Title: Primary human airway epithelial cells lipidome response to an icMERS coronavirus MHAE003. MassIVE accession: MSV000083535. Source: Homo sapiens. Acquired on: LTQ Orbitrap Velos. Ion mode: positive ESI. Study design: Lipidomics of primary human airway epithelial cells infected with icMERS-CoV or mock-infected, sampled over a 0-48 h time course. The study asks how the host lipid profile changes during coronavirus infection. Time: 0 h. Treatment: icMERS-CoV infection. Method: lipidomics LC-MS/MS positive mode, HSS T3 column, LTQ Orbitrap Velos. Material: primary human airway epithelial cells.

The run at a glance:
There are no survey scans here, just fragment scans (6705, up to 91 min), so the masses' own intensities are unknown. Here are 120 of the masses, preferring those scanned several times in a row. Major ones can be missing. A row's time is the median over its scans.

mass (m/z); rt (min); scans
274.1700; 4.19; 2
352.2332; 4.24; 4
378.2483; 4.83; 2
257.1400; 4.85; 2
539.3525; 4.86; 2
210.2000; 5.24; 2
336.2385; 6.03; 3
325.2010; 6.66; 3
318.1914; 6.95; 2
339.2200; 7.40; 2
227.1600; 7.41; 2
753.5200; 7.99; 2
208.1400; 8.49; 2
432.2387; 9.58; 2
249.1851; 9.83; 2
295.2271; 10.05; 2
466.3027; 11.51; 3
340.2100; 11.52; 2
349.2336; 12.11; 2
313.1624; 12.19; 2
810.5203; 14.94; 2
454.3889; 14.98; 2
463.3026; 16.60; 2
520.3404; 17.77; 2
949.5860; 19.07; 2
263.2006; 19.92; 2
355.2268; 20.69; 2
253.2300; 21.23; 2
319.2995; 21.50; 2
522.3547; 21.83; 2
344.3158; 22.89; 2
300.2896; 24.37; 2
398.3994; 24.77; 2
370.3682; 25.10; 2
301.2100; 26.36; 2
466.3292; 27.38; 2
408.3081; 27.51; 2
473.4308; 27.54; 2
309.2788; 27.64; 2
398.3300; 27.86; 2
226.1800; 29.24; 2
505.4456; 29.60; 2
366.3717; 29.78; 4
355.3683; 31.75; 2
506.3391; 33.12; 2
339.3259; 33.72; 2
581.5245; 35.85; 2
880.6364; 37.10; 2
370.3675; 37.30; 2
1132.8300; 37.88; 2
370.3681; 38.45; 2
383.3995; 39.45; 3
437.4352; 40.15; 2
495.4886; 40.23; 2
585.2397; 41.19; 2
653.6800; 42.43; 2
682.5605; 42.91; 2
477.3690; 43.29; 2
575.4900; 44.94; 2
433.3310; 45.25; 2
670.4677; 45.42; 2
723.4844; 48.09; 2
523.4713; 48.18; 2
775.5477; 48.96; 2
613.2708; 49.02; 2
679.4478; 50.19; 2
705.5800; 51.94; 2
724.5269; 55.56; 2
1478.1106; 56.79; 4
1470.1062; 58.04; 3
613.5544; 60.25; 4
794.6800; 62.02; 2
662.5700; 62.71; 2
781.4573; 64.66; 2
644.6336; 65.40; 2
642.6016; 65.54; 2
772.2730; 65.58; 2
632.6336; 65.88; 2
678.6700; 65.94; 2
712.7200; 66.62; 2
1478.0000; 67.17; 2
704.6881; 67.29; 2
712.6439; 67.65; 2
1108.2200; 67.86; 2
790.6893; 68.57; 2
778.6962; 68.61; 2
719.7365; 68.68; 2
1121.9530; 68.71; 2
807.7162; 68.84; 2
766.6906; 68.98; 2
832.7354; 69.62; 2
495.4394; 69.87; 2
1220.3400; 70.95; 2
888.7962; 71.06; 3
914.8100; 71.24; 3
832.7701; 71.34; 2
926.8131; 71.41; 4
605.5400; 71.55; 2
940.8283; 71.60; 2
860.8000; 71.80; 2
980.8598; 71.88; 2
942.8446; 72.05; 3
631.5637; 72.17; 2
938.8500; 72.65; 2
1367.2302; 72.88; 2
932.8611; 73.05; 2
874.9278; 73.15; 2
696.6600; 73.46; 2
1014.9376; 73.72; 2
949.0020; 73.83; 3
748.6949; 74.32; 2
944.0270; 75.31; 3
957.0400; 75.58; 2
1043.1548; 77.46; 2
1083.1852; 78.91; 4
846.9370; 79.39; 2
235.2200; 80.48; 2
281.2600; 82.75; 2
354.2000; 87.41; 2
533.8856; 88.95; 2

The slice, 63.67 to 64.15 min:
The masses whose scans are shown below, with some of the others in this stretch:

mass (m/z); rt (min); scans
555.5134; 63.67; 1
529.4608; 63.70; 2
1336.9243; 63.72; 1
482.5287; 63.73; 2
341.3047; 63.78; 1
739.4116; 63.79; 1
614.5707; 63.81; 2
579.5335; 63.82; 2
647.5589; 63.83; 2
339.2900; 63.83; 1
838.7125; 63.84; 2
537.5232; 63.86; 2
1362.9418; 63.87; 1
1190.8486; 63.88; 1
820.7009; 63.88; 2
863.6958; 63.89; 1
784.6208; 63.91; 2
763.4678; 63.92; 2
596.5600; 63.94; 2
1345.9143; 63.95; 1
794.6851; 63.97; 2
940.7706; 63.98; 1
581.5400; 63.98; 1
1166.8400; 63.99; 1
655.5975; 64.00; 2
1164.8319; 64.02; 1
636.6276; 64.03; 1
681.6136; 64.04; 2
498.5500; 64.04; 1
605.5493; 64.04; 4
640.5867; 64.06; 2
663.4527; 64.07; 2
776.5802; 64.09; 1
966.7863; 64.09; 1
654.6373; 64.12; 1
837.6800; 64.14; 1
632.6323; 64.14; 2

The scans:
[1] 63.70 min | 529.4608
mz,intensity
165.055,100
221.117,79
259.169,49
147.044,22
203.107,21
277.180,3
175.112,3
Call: Tentatively CCCCCCCCCCCCCCCCCCOC(=O)C=Cc1cc(C(C)(C)C)c(O)c(C(C)(C)C)c1 or a related isomer (C35H60O3, [M+H]+). Likely class: Fatty Acyls.
Assigned peaks: 259.169 C17H23O2+ | 221.117 C13H17O3+ | 203.107 C13H15O2+ | 165.055 C9H9O3+ | 147.044 C9H7O2+

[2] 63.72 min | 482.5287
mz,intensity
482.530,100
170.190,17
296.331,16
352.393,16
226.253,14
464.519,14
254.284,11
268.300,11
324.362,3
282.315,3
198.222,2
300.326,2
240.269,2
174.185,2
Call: Likely formula C32H67NO ([M+H]+, ion C32H68NO+).
Chance of each structure for C32H67NO [M+H]+: 0.07 CCCCCCCCCCCCCCCCCC[NH+]([O-])CCCCCCCCCCCCCC (in silico) | 0.06 N,N-dihexadecylhydroxylamine, CCCCCCCCCCCCCCCCN(O)CCCCCCCCCCCCCCCC | 0.87 not listed
Assigned peaks: 482.530 C32H68NO+ precursor | 464.519 C32H66N+ (H2O lost) | 352.393 C24H50N+ | 324.362 C22H46N+ | 300.326 C19H42NO+ | 296.331 C20H42N+ | 282.315 C19H40N+ | 268.300 C18H38N+ | 254.284 C17H36N+ | 240.269 C16H34N+ | 226.253 C15H32N+ | 198.222 C13H28N+ | 174.185 C10H24NO+ | 170.190 C11H24N+

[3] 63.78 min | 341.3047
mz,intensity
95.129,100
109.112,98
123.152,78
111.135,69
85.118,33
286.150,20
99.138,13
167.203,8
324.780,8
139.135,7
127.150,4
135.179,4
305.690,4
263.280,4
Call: Best ion formula, uncertain: C21H41O3+. This scan alone may not settle the call. Some main peaks are unassigned, so the spectrum may be mixed.

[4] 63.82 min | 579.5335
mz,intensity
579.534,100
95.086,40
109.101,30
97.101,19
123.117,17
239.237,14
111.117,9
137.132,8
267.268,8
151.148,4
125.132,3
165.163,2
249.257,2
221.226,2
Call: Best ion formula, uncertain: C37H71O4+.
Assigned peaks: 579.534 C37H71O4+ precursor | 267.268 C18H35O+ | 249.257 C18H33+ | 239.237 C16H31O+ | 221.226 C16H29+ | 165.163 C12H21+ | 151.148 C11H19+ | 137.132 C10H17+ | 125.132 C9H17+ | 123.117 C9H15+ | 111.117 C8H15+ | 109.101 C8H13+ | 97.101 C7H13+ | 95.086 C7H11+

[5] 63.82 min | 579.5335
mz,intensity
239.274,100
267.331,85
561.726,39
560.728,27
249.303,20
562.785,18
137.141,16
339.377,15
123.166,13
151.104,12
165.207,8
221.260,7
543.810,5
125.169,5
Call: Composition C37H71O4+; not identified further. This scan alone may not settle the call.

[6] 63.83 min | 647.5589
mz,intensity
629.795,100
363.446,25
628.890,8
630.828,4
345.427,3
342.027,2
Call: Likely inorganic or metal-containing ion.

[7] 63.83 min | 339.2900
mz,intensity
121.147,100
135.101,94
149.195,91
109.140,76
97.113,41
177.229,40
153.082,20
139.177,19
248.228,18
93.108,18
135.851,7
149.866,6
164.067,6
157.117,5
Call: Composition C21H39O3+; not identified further. This scan alone may not settle the call. Some main peaks are unassigned, so the spectrum may be mixed.

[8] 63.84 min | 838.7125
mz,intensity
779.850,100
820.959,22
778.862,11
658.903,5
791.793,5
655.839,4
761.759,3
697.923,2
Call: Best ion formula, uncertain: C50H96NO8+. This ion alone may not settle the call. Some main peaks are unassigned, so the spectrum may be mixed.

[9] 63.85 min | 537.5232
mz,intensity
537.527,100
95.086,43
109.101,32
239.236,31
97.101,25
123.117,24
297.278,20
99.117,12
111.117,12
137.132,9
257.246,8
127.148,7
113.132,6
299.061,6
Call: Formula candidates: C35H69O3+ 0.65. The first would be C35H68O3 as [M+H]+. Under C35H69O3+: peaks explained: 297.278 C19H37O2+, 257.246 C16H33O2+, 239.236 C16H31O+, 137.132 C10H17+, 127.148 C9H19+, 123.117 C9H15+, 113.132 C8H17+, 111.117 C8H15+, 109.101 C8H13+, 99.117 C7H15+, 97.101 C7H13+, 95.086 C7H11+.

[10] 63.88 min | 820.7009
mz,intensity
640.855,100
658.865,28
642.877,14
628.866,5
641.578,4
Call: Composition C50H94NO7+; not identified further. This scan alone may not settle the call. Some main peaks are unassigned, so the spectrum may be mixed.

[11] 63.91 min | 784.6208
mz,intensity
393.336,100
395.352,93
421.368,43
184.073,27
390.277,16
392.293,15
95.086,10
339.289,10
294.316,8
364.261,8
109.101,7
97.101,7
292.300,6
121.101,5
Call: Composition C45H87NO7P+; not identified further. Likely class: Glycerophospholipids.
Assigned peaks: 421.368 C27H49O3+ | 395.352 C25H47O3+ | 393.336 C25H45O3+ | 339.289 C21H39O3+ | 294.316 C20H40N+ | 292.300 C20H38N+ | 184.073 C5H15NO4P+ | 121.101 C9H13+ | 109.101 C8H13+ | 97.101 C7H13+ | 95.086 C7H11+

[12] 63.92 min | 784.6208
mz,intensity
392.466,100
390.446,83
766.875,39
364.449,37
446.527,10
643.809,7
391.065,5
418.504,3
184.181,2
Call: Composition C45H87NO7P+; not identified further. This scan alone may not settle the call. Some main peaks are unassigned, so the spectrum may be mixed.

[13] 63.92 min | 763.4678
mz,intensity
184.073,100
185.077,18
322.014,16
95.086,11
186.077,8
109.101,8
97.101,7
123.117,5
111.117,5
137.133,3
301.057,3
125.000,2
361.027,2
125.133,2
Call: By mass alone: 123.117 C9H15+, 109.101 C8H13+, 97.101 C7H13+, 95.086 C7H11+.

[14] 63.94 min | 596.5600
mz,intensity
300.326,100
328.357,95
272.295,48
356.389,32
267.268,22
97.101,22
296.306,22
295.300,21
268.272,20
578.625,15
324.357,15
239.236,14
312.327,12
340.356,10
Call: Best ion formula, uncertain: C37H74NO4+.
Assigned peaks: 356.389 C23H50NO+ | 340.356 C22H46NO+ | 328.357 C21H46NO+ | 312.327 C20H42NO+ | 300.326 C19H42NO+ | 295.300 C20H39O+ | 272.295 C17H38NO+ | 267.268 C18H35O+ | 239.236 C16H31O+ | 97.101 C7H13+

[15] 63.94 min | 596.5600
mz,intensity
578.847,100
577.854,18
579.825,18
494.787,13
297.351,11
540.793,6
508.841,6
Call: Best ion formula, uncertain: C37H74NO4+.

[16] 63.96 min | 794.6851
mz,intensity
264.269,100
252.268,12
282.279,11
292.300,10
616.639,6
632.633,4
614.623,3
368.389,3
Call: Likely formula C48H93NO8 ([M+H-H2O]+, ion C48H92NO7+). Likely class: Sphingolipids.
Assigned peaks: 616.639 C42H82NO+ | 292.300 C20H38N+ | 282.279 C18H36NO+ | 264.269 C18H34N+ | 252.268 C17H34N+

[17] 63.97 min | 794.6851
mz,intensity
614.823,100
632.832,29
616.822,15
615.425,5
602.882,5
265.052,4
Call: Composition C48H92NO7+; not identified further. This scan alone may not settle the call. Some main peaks are unassigned, so the spectrum may be mixed.

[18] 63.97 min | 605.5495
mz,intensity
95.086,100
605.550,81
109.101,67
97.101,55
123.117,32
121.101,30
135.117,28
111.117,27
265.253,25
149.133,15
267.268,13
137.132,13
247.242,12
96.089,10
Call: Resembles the [M+H-H2O]+ spectrum of DG 34:1 (m/z 577.5190); the precursor differs by +C2H4. That gives C39H73O4+. The formula is firmer than the structure.
Assigned peaks: 605.550 C39H73O4+ precursor | 267.268 C18H35O+ | 265.253 C18H33O+ | 247.242 C18H31+ | 149.133 C11H17+ | 137.132 C10H17+ | 135.117 C10H15+ | 123.117 C9H15+ | 121.101 C9H13+ | 111.117 C8H15+ | 109.101 C8H13+ | 97.101 C7H13+ | 95.086 C7H11+

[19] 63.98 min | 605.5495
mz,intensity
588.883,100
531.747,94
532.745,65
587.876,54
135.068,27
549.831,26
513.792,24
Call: Composition C39H73O4+; not identified further. This scan alone may not settle the call.

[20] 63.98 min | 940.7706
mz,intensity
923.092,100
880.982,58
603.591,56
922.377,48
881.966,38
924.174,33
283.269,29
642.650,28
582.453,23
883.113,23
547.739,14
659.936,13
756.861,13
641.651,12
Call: Best ion formula, uncertain: C55H107NO8P+. This scan alone may not settle the call. Some main peaks are unassigned, so the spectrum may be mixed.

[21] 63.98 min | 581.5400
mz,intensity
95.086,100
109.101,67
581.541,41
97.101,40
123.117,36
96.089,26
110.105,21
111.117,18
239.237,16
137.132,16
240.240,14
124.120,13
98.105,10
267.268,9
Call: By mass alone: 137.132 C10H17+, 123.117 C9H15+, 111.117 C8H15+, 109.101 C8H13+, 97.101 C7H13+, 95.086 C7H11+.

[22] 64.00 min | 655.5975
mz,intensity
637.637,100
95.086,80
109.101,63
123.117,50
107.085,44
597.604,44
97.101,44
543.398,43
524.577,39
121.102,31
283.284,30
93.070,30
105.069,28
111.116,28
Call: Best ion formula, uncertain: C42H80NaO3+. This ion alone may not settle the call.

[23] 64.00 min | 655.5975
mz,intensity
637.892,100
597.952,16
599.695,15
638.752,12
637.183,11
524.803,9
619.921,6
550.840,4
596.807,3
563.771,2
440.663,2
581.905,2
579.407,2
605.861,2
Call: Best ion formula, uncertain: C42H80NaO3+. This ion alone may not settle the call.

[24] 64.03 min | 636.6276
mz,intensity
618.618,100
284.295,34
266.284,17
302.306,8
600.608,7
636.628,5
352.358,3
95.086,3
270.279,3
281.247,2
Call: A weak lead: Cer 41:1;O2, C41H81NO3, [M+H]+.
Assigned peaks: 636.628 C41H82NO3+ precursor | 618.618 C41H80NO2+ (H2O lost) | 600.608 C41H78NO+ (2 H2O lost) | 302.306 C18H40NO2+ | 284.295 C18H38NO+ | 266.284 C18H36N+

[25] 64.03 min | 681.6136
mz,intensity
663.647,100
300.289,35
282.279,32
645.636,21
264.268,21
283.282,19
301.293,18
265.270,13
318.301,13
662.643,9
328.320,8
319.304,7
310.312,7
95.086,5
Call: Composition C41H81N2O5+; not identified further. This ion alone may not settle the call.

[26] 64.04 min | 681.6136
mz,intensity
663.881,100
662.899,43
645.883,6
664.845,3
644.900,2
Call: Composition C41H81N2O5+; not identified further. This ion alone may not settle the call. Some main peaks are unassigned, so the spectrum may be mixed.

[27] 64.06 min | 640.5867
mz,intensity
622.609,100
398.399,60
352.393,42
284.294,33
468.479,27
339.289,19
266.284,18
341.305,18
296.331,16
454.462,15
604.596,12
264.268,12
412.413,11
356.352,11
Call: Composition C39H78NO5+; not identified further. Likely class: Glycerolipids.
Assigned peaks: 468.479 C30H62NO2+ | 454.462 C29H60NO2+ | 412.413 C26H54NO2+ | 398.399 C25H52NO2+ | 356.352 C22H46NO2+ | 352.393 C24H50N+ | 341.305 C21H41O3+ | 339.289 C21H39O3+ | 296.331 C20H42N+ | 284.294 C18H38NO+ | 266.284 C18H36N+ | 264.268 C18H34N+

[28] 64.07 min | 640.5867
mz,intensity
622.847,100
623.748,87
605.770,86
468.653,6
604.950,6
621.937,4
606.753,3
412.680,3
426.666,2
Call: Best ion formula, uncertain: C39H78NO5+. Some main peaks are unassigned, so the spectrum may be mixed.

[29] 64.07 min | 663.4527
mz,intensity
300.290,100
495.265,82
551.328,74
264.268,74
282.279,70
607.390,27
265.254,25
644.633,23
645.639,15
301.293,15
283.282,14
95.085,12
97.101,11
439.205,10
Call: Composition C42H64O4P+; not identified further. This scan alone may not settle the call.

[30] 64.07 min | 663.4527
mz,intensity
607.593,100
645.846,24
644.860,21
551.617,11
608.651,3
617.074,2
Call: Best ion formula, uncertain: C42H64O4P+. This scan alone may not settle the call.

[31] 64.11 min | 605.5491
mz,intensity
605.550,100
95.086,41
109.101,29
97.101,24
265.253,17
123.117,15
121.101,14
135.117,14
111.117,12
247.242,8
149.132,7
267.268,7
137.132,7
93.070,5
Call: Likely formula C39H74O5 ([M+H-H2O]+, ion C39H73O4+).
Assigned peaks: 605.550 C39H73O4+ precursor | 267.268 C18H35O+ | 265.253 C18H33O+ | 247.242 C18H31+ | 149.132 C11H17+ | 137.132 C10H17+ | 135.117 C10H15+ | 123.117 C9H15+ | 121.101 C9H13+ | 111.117 C8H15+ | 109.101 C8H13+ | 97.101 C7H13+ | 95.086 C7H11+ | 93.070 C7H9+

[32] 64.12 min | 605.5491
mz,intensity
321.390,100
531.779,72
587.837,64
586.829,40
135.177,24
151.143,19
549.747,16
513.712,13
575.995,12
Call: Best ion formula, uncertain: C39H73O4+.

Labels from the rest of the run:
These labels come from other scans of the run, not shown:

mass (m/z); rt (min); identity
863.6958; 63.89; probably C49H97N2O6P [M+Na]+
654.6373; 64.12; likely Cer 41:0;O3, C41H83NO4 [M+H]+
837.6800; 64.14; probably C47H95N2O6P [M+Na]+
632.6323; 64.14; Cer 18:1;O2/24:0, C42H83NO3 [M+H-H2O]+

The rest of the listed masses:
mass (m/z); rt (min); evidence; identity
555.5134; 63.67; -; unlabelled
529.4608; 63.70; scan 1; tentatively CCCCCCCCCCCCCCCCCCOC(=O)C=Cc1cc(C(C)(C)C)c(O)c(C(C)(C)C)c1 or an isomer, C35H60O3 [M+H]+, usually a lab contaminant
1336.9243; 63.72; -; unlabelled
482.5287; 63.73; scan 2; probably C32H67NO [M+H]+
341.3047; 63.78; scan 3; tentatively C21H41O3+ (the spectrum may be mixed)
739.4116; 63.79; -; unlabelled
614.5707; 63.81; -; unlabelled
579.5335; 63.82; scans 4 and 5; tentatively C37H71O4+
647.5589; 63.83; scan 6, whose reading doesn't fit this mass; unlabelled
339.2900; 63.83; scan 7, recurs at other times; probably C21H39O3+ (the spectrum may be mixed) (perhaps background, or a peak's tail)
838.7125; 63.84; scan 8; tentatively C50H96NO8+ (the spectrum may be mixed)
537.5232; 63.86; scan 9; unlabelled
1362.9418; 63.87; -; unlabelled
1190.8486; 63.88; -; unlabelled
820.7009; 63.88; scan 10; probably C50H94NO7+ (the spectrum may be mixed)
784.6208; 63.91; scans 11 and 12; C45H87NO7P+
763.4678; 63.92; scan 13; unlabelled
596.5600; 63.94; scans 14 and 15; tentatively C37H74NO4+
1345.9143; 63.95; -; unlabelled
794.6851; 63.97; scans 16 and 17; probably C48H93NO8 [M+H-H2O]+
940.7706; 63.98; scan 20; tentatively C55H107NO8P+ (the spectrum may be mixed)
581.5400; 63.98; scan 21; unlabelled
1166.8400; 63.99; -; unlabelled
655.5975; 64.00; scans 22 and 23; tentatively C42H80NaO3+
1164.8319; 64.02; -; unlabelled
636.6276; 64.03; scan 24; tentatively Cer 41:1;O2, C41H81NO3 [M+H]+
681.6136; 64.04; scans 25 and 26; probably C41H81N2O5+
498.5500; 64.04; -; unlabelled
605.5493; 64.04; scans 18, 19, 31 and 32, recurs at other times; probably C39H74O5 [M+H-H2O]+ (perhaps background, or a peak's tail)
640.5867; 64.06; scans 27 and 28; C39H78NO5+
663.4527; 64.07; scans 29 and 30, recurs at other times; probably C42H64O4P+ (perhaps background, or a peak's tail)
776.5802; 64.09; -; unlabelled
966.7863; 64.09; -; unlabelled